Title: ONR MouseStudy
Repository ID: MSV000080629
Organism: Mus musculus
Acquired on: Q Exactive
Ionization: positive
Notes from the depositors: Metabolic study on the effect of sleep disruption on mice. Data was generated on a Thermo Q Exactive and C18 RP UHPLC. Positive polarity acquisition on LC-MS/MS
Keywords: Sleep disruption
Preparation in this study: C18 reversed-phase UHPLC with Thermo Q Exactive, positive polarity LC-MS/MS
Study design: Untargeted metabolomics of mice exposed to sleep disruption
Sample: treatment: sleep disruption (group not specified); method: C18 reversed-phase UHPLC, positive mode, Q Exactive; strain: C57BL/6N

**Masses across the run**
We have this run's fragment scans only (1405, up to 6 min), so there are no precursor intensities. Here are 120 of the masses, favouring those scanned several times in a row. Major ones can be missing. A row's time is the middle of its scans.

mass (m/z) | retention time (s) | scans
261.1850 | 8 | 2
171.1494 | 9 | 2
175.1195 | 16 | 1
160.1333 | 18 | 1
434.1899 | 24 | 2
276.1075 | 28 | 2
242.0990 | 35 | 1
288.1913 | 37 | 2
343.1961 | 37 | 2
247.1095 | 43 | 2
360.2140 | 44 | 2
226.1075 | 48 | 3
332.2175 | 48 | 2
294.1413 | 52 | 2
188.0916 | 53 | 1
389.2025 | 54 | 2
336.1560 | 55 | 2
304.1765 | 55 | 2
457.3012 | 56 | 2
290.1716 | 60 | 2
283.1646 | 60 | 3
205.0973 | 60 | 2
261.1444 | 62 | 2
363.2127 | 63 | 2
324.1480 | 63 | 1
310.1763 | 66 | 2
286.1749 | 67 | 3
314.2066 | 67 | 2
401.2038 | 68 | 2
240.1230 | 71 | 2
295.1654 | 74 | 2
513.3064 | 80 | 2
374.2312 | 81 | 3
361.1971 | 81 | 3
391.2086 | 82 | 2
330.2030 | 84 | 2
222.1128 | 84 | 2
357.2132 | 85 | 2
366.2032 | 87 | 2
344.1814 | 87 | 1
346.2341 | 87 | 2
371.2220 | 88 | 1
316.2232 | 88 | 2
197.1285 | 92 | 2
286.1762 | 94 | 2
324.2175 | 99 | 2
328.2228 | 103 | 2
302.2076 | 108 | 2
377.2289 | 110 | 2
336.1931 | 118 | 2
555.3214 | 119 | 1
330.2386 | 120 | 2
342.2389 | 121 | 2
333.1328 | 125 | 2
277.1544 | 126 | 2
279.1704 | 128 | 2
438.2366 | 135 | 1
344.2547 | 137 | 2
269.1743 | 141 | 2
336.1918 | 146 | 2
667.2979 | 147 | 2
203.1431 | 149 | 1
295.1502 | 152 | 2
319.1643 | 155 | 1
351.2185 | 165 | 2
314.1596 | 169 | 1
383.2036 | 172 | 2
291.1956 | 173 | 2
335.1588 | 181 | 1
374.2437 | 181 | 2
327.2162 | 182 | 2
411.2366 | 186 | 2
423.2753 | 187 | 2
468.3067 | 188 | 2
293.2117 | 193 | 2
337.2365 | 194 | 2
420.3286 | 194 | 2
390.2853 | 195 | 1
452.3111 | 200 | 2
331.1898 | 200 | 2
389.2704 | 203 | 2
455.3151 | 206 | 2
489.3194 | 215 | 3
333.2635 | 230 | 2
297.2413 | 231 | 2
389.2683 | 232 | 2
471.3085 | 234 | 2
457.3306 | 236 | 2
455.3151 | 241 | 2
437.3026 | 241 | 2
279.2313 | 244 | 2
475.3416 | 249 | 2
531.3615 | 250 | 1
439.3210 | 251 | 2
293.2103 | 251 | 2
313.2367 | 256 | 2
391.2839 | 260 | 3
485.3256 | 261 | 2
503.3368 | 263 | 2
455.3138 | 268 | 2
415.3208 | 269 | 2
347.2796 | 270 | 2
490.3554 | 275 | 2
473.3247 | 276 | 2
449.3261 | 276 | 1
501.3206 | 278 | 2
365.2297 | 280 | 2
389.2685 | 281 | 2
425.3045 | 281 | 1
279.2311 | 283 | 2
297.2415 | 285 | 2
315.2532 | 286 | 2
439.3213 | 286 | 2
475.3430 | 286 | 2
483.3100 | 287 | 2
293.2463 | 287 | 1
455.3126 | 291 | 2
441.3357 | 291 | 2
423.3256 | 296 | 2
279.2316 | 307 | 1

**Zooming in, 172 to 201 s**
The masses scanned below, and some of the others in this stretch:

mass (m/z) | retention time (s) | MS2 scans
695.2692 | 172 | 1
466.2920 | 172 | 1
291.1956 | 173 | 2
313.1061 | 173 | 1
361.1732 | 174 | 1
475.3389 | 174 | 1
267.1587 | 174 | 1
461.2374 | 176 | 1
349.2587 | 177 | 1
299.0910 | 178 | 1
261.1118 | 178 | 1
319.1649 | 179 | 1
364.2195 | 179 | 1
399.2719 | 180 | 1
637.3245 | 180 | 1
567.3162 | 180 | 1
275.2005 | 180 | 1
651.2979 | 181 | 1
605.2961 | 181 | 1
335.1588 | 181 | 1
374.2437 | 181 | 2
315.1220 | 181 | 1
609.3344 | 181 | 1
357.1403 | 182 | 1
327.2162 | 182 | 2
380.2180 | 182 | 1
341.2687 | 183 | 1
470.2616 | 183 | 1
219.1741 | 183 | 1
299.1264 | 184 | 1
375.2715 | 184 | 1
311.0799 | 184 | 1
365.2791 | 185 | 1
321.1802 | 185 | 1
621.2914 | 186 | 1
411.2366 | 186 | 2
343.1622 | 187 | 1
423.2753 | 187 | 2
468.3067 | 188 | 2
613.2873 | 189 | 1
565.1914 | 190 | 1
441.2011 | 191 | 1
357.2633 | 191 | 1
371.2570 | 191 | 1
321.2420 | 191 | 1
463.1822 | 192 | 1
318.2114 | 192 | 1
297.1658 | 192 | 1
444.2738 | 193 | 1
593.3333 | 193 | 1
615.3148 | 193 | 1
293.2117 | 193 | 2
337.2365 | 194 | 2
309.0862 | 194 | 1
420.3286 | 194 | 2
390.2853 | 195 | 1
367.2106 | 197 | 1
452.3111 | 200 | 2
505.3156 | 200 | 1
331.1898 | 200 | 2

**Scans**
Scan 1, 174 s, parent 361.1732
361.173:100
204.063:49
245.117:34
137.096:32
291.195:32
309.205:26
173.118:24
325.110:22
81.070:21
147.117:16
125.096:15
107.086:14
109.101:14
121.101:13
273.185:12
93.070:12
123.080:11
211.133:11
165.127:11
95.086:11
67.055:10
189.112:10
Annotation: Small ions: 147.117 C11H15+, 109.101 C8H13+, 107.086 C8H11+, 95.086 C7H11+, 93.070 C7H9+, 81.070 C6H9+, 67.055 C5H7+. No formula scored well. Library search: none.

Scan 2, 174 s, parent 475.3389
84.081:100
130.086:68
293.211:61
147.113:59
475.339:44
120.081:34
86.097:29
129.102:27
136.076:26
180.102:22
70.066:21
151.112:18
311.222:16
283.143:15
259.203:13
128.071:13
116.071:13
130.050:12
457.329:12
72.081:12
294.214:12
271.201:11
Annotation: Precursor loses H2O to 457.329. Small ions: 147.113 C6H15N2O2+, 130.050 C5H8NO3+, 128.071 C6H10NO2+, 120.081 C8H10N+, 116.071 C5H10NO2+, 86.097 C5H12N+, 84.081 C5H10N+, 72.081 C4H10N+, 70.066 C4H8N+. Often a marker: 120.081 (phenylalanine immonium), 86.097 (leucine or isoleucine immonium), 84.081 (lysine or pipecolate immonium); isomers are possible. Ranked ion formulas (unconfirmed): C24H47N2O7+ 0.25. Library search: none.

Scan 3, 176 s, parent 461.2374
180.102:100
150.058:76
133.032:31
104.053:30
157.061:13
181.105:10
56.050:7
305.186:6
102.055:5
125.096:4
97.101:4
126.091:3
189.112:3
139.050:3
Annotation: Small ions: 157.061 C6H9N2O3+, 56.050 C3H6N+. No formula scored well. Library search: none.

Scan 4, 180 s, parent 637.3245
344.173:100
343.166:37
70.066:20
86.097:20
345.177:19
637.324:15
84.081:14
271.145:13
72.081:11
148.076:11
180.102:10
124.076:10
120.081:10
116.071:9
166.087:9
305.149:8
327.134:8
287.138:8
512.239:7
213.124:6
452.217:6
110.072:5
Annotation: Small ions: 120.081 C8H10N+, 116.071 C5H10NO2+, 86.097 C5H12N+, 84.081 C5H10N+, 72.081 C4H10N+, 70.066 C4H8N+. Often a marker: 86.097 (leucine or isoleucine immonium), 70.066 (proline immonium); isomers are possible. No formula scored well. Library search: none.

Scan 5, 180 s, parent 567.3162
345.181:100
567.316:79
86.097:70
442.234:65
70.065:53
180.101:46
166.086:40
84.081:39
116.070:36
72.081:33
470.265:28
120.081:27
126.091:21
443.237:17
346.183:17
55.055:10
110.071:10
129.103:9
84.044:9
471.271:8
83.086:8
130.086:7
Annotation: Tentative composition C29H44N4NaO6+. Another ion of the same compound would help confirm this.
Annotated peaks:
55.055: C4H7+
70.065: C4H8N+
72.081: C4H10N+
83.086: C6H11+
84.044: C4H6NO+
84.081: C5H10N+
86.097: C5H12N+
110.071: C5H8N3+
116.070: C5H10NO2+
120.081: C8H10N+
126.091: C7H12NO+
129.103: C6H13N2O+
130.086: C6H12NO2+
166.086: C9H12NO2+
180.101: C10H14NO2+
567.316: precursor

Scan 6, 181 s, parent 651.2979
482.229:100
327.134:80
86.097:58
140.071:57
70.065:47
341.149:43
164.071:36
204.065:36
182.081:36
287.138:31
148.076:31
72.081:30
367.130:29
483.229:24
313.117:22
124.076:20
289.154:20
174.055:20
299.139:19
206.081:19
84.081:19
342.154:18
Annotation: Tentative composition C34H43N4O9+.
Annotated peaks:
70.065: C4H8N+
72.081: C4H10N+
84.081: C5H10N+
86.097: C5H12N+
124.076: C7H10NO+
140.071: C7H10NO2+
148.076: C9H10NO+
164.071: C9H10NO2+
174.055: C10H8NO2+
182.081: C9H12NO3+
204.065: C11H10NO3+
206.081: C11H12NO3+
287.138: C16H19N2O3+
289.154: C16H21N2O3+
299.139: C17H19N2O3+
313.117: C17H17N2O4+
327.134: C18H19N2O4+
341.149: C19H21N2O4+
367.130: C20H19N2O5+
482.229: C26H32N3O6+
483.229: C30H31N2O4+

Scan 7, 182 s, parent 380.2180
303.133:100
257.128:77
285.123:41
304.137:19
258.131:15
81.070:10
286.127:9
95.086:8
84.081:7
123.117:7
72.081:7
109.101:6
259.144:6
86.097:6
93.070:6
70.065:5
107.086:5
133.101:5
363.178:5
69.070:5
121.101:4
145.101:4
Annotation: Tentative composition C19H30N3O5+. A better scan would help confirm this.
Annotated peaks:
69.070: C5H9+
70.065: C4H8N+
72.081: C4H10N+
81.070: C6H9+
84.081: C5H10N+
86.097: C5H12N+
93.070: C7H9+
95.086: C7H11+
107.086: C8H11+
109.101: C8H13+
123.117: C9H15+
145.101: C11H13+
259.144: C15H19N2O2+
285.123: C16H17N2O3+
303.133: C16H19N2O4+

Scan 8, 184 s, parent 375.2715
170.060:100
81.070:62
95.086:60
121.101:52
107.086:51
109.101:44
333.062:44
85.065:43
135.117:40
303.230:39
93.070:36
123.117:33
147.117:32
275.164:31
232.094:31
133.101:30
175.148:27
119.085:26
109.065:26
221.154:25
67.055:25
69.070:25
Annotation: Small ions: 147.117 C11H15+, 135.117 C10H15+, 123.117 C9H15+, 119.085 C9H11+, 109.101 C8H13+, 107.086 C8H11+, 95.086 C7H11+, 93.070 C7H9+, 81.070 C6H9+, 69.070 C5H9+, 67.055 C5H7+. No formula scored well. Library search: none.

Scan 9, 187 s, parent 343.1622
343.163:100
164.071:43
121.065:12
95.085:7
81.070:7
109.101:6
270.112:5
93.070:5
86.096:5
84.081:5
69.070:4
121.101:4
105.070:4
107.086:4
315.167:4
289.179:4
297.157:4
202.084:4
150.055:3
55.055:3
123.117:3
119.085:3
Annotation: Tentative composition C17H24N2NaO4+.
Annotated peaks:
55.055: C4H7+
69.070: C5H9+
81.070: C6H9+
84.081: C5H10N+
86.096: C5H12N+
93.070: C7H9+
95.085: C7H11+
105.070: C8H9+
107.086: C8H11+
109.101: C8H13+
119.085: C9H11+
121.065: C8H9O+
123.117: C9H15+
150.055: C8H8NO2+
164.071: C9H10NO2+
202.084: C10H13NNaO2+
297.157: C16H22N2NaO2+
315.167: C16H24N2NaO3+
343.163: precursor

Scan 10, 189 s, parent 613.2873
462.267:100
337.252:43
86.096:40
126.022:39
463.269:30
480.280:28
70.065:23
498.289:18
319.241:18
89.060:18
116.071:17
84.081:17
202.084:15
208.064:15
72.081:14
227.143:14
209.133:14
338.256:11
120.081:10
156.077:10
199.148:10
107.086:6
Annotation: Small ions: 120.081 C8H10N+, 116.071 C5H10NO2+, 107.086 C8H11+, 89.060 C4H9O2+, 86.096 C5H12N+, 84.081 C5H10N+, 72.081 C4H10N+, 70.065 C4H8N+. Often a marker: 89.060 (polyethylene glycol unit), 86.096 (leucine or isoleucine immonium), 84.081 (lysine or pipecolate immonium); isomers are possible. No formula scored well. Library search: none.

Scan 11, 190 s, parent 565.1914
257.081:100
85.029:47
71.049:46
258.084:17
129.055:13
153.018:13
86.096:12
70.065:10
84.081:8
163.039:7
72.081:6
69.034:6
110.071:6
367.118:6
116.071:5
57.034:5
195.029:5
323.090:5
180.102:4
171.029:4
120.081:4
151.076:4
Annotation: Small ions: 116.071 C5H10NO2+, 86.096 C5H12N+, 85.029 C4H5O2+, 84.081 C5H10N+, 72.081 C4H10N+, 71.049 C4H7O+, 70.065 C4H8N+, 69.034 C4H5O+, 57.034 C3H5O+. No formula scored well. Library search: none.

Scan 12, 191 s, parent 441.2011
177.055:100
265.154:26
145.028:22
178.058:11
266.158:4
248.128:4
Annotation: Diferuloyl putrescine, C24H28N2O6, [M+H]+, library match (level 2). SMILES COc1cc(C=CC(=O)NCCCCNC(=O)C=Cc2ccc(O)c(OC)c2)ccc1O.
Annotated peaks:
145.028: C9H5O2+
177.055: C10H9O3+ feruloyl acylium
248.128: C14H18NO3+ from *CCCCNC(=O)C=Cc1ccc(O)c(OC)c1
265.154: C14H21N2O3+ from *NCCCCNC(=O)C=Cc1ccc(O)c(OC)c1

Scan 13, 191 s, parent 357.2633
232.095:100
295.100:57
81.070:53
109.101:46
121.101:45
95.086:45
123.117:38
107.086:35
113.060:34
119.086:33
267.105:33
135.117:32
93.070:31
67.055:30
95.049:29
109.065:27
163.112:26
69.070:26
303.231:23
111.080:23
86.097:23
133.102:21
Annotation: Precursor loses 3 H2O to 303.231. Small ions: 135.117 C10H15+, 123.117 C9H15+, 119.086 C9H11+, 109.101 C8H13+, 107.086 C8H11+, 95.086 C7H11+, 95.049 C6H7O+, 93.070 C7H9+, 86.097 C5H12N+, 81.070 C6H9+, 69.070 C5H9+, 67.055 C5H7+. Often a marker: 86.097 (leucine or isoleucine immonium); isomers are possible. No formula scored well. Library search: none.

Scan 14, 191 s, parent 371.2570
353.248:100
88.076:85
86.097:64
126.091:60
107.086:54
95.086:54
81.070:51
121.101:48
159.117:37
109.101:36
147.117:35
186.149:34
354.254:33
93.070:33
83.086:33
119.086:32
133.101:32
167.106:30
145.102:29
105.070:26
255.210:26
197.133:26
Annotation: Precursor loses H2O to 353.248. Small ions: 159.117 C12H15+, 147.117 C11H15+, 145.102 C11H13+, 119.086 C9H11+, 109.101 C8H13+, 107.086 C8H11+, 105.070 C8H9+, 95.086 C7H11+, 93.070 C7H9+, 88.076 C4H10NO+, 86.097 C5H12N+, 83.086 C6H11+, 81.070 C6H9+. Often a marker: 86.097 (leucine or isoleucine immonium); isomers are possible. Ranked ion formulas (unconfirmed): C18H36N4O2P+ 0.48. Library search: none.

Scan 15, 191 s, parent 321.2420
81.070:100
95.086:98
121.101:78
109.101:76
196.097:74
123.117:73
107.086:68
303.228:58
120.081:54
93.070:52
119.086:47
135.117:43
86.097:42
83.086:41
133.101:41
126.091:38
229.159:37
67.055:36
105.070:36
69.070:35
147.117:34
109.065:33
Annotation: Small ions: 147.117 C11H15+, 135.117 C10H15+, 123.117 C9H15+, 120.081 C8H10N+, 119.086 C9H11+, 109.101 C8H13+, 107.086 C8H11+, 105.070 C8H9+, 95.086 C7H11+, 93.070 C7H9+, 86.097 C5H12N+, 83.086 C6H11+, 81.070 C6H9+, 69.070 C5H9+, 67.055 C5H7+. Often a marker: 120.081 (phenylalanine immonium), 86.097 (leucine or isoleucine immonium); isomers are possible. No formula scored well. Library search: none.

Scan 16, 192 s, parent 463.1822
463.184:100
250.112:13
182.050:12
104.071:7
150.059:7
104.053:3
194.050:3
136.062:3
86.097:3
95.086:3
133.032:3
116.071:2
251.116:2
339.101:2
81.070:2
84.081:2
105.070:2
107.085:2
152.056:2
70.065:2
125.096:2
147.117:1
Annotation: Elutes with scan 12, and together they fit one molecule, C24H28N2O6, as [M+H]+ there and [M+Na]+ here. The ion is then C24H28N2NaO6+.
Annotated peaks:
70.065: C4H8N+
81.070: C6H9+
84.081: C5H10N+
86.097: C5H12N+
95.086: C7H11+
104.071: C4H10NO2+
105.070: C8H9+
107.085: C8H11+
116.071: C5H10NO2+
125.096: C8H13O+
147.117: C11H15+
152.056: C4H10NO5+
463.184: precursor

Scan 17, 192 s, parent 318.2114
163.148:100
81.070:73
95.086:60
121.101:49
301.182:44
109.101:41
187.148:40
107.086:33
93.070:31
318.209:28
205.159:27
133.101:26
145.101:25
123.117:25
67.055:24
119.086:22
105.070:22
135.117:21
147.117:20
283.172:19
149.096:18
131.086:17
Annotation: Ion C16H32NO3S+, likely [M+NH4]+ of C16H28O3S; structure open.
Annotated peaks:
67.055: C5H7+
81.070: C6H9+
93.070: C7H9+
95.086: C7H11+
105.070: C8H9+
107.086: C8H11+
109.101: C8H13+
119.086: C9H11+
123.117: C9H15+
131.086: C10H11+
135.117: C10H15+
145.101: C11H13+
147.117: C11H15+
149.096: C10H13O+
163.148: C12H19+
187.148: C14H19+
205.159: C14H21O+
283.172: C16H27O2S+
301.182: C16H29O3S+
318.209: precursor

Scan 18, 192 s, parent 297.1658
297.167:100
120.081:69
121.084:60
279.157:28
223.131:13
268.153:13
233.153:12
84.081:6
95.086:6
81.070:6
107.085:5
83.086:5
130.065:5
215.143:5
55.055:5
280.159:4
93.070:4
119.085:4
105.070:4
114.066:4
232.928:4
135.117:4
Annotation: Precursor loses H2O to 279.157. Small ions: 135.117 C10H15+, 119.085 C9H11+, 107.085 C8H11+, 105.070 C8H9+, 95.086 C7H11+, 93.070 C7H9+, 84.081 C5H10N+, 83.086 C6H11+, 81.070 C6H9+, 55.055 C4H7+. No formula scored well. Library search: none.

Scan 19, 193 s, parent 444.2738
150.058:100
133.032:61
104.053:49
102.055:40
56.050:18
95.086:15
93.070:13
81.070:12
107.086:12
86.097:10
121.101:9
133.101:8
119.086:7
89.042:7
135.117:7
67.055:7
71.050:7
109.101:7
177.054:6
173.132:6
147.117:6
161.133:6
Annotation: Small ions: 173.132 C13H17+, 161.133 C12H17+, 147.117 C11H15+, 135.117 C10H15+, 119.086 C9H11+, 109.101 C8H13+, 107.086 C8H11+, 102.055 C4H8NO2+, 95.086 C7H11+, 93.070 C7H9+, 86.097 C5H12N+, 81.070 C6H9+, 71.050 C4H7O+, 67.055 C5H7+, 56.050 C3H6N+. No formula scored well. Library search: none.

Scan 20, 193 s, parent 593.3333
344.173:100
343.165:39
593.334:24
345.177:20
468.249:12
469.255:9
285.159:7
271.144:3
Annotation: Ion C33H45N4O6+, likely [M+H]+ of C33H44N4O6; structure open. Likely class: Tetrapyrroles and derivatives.
Structure candidates for C33H44N4O6 [M+H]+, most likely first:
CCC1=C(C)C(Cc2[nH]c(C=C3N=C(CC4NC(=O)C(C)C4CC)C(C)=C3CCC(=O)O)c(CCC(=O)O)c2C)NC1=O (in silico) (16%)
none of these (84%)
Annotated peaks:
285.159: C17H21N2O2+
343.165: C19H23N2O4+
344.173: C19H24N2O4+•
468.249: C26H34N3O5+
593.334: precursor

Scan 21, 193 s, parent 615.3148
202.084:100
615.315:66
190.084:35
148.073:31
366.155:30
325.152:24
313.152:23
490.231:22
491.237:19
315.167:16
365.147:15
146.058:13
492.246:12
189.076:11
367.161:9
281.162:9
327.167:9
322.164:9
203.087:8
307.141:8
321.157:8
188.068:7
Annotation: Appears at about the same time as scan 20, and the two masses fit one molecule, C33H44N4O6, as [M+H]+ there and [M+Na]+ here. Tentatively Urobilinogen, CCC1=C(C)C(Cc2[nH]c(Cc3[nH]c(CC4NC(=O)C(C)=C4CC)c(C)c3CCC(=O)O)c(CCC(=O)O)c2C)NC1=O (C33H44N4O6, [M+Na]+).
Structure candidates for C33H44N4O6 [M+Na]+, most likely first:
Urobilinogen, CCC1=C(C)C(Cc2[nH]c(Cc3[nH]c(CC4NC(=O)C(C)=C4CC)c(C)c3CCC(=O)O)c(CCC(=O)O)c2C)NC1=O (64%)
CCC1=C(C)C(Cc2[nH]c(Cc3[nH]c(CC4NC(=O)C(CC)=C4C)c(C)c3CCC(=O)O)c(CCC(=O)O)c2C)NC1=O (4%)
none of these (32%)
Annotated peaks:
146.058: C7H9NNaO+
148.073: C7H11NNaO+
188.068: C9H11NNaO2+
190.084: C9H13NNaO2+
202.084: C10H13NNaO2+
491.237: C26H34N3NaO5+•
492.246: C26H35N3NaO5+
615.315: precursor

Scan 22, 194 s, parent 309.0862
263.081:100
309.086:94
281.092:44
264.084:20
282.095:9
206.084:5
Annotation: [M+H]+ of C17H12N2O4, probably Flazin, O=C(O)c1cc2c([nH]c3ccccc32)c(-c2ccc(CO)o2)n1.
Structure candidates for C17H12N2O4 [M+H]+, most likely first:
Flazin, O=C(O)c1cc2c([nH]c3ccccc32)c(-c2ccc(CO)o2)n1 (75%)
none of these (25%)
Annotated peaks:
263.081: C16H11N2O2+
281.092: C16H13N2O3+
309.086: precursor

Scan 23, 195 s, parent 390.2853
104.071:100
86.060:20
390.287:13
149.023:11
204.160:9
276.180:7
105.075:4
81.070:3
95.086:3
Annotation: Ranked ion formulas (unconfirmed): C20H40NO6+ 0.57. If C20H40NO6+: assigned ions: 276.180 C13H26NO5+, 204.160 C10H22NO3+, 149.023 C8H5O3+. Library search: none.

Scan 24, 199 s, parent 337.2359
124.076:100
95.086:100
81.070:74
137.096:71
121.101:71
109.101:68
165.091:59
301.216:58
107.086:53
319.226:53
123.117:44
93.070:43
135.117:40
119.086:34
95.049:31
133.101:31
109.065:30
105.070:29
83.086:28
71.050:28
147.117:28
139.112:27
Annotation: Precursor loses H2O to 319.226, 2 H2O to 301.216. Small ions: 147.117 C11H15+, 135.117 C10H15+, 123.117 C9H15+, 119.086 C9H11+, 109.101 C8H13+, 109.065 C7H9O+, 107.086 C8H11+, 105.070 C8H9+, 95.086 C7H11+, 95.049 C6H7O+, 93.070 C7H9+, 83.086 C6H11+, 81.070 C6H9+, 71.050 C4H7O+. No formula scored well. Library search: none.

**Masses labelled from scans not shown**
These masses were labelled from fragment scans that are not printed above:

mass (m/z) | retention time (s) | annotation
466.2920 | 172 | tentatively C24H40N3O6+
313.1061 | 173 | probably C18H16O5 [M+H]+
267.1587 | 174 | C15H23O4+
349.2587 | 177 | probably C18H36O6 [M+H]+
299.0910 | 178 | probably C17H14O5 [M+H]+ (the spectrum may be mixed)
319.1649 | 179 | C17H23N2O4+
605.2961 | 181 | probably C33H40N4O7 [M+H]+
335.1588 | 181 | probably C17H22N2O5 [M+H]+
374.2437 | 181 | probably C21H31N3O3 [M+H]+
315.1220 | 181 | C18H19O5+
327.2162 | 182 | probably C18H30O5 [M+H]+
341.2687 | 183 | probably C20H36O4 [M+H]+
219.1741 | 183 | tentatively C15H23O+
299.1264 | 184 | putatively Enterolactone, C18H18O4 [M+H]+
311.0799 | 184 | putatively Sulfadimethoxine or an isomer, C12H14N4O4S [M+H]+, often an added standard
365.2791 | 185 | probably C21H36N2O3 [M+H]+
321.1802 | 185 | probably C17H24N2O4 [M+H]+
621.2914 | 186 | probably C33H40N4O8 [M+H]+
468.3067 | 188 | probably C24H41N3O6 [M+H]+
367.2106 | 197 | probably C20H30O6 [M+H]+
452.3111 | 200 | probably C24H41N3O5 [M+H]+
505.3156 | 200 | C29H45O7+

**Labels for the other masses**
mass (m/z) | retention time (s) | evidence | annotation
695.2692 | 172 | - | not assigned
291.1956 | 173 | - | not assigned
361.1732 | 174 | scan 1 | not assigned
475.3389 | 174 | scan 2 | not assigned
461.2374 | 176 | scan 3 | not assigned
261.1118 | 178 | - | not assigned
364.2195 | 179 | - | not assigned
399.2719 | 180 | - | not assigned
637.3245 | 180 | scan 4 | not assigned
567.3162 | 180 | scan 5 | tentatively C29H44N4NaO6+
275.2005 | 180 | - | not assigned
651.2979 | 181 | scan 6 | tentatively C34H43N4O9+
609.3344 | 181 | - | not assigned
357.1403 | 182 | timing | probably [M+Na]+ of the molecule that gives 335.1588 (C17H22N2O5)
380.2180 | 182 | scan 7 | tentatively C19H30N3O5+
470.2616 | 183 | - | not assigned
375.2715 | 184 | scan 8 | not assigned
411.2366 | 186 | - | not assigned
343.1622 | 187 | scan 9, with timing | probably [M+Na]+ of the molecule that gives 321.1802 (C17H24N2O4)
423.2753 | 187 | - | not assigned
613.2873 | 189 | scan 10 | not assigned
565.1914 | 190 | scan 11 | not assigned
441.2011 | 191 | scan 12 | putatively Diferuloyl putrescine, C24H28N2O6 [M+H]+
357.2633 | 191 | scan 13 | not assigned
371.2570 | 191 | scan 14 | not assigned
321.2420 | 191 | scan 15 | not assigned
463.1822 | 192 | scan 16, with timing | probably [M+Na]+ of the molecule that gives 441.2011 (putatively Diferuloyl putrescine)
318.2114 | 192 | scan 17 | probably C16H28O3S [M+NH4]+
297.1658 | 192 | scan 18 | not assigned
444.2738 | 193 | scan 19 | not assigned
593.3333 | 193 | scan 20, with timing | probably [M+H]+ of the molecule that gives 615.3148 (tentatively Urobilinogen)
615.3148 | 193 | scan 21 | tentatively Urobilinogen, C33H44N4O6 [M+Na]+
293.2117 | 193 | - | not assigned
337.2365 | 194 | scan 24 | not assigned
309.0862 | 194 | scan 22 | likely Flazin, C17H12N2O4 [M+H]+
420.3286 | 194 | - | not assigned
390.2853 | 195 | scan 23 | not assigned
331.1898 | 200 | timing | probably [M+H-2H2O]+ of the molecule that gives 367.2106 (C20H30O6)

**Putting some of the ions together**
- At 181 s, 2 masses probably come from one molecule, C17H22N2O5: 335.1588 [M+H]+ and 357.1403 [M+Na]+.
- At 185 s, 2 masses probably come from one molecule, C17H24N2O4: 321.1802 [M+H]+ and 343.1622 [M+Na]+.
- At 191 s, 2 masses probably come from one molecule, putatively Diferuloyl putrescine (C24H28N2O6): 441.2011 [M+H]+ and 463.1822 [M+Na]+.
- At 193 s, 2 masses probably come from one molecule, tentatively Urobilinogen (C33H44N4O6): 615.3148 [M+Na]+ and 593.3333 [M+H]+.
- At 197 s, 2 masses probably come from one molecule, C20H30O6: 367.2106 [M+H]+ and 331.1898 [M+H-2H2O]+.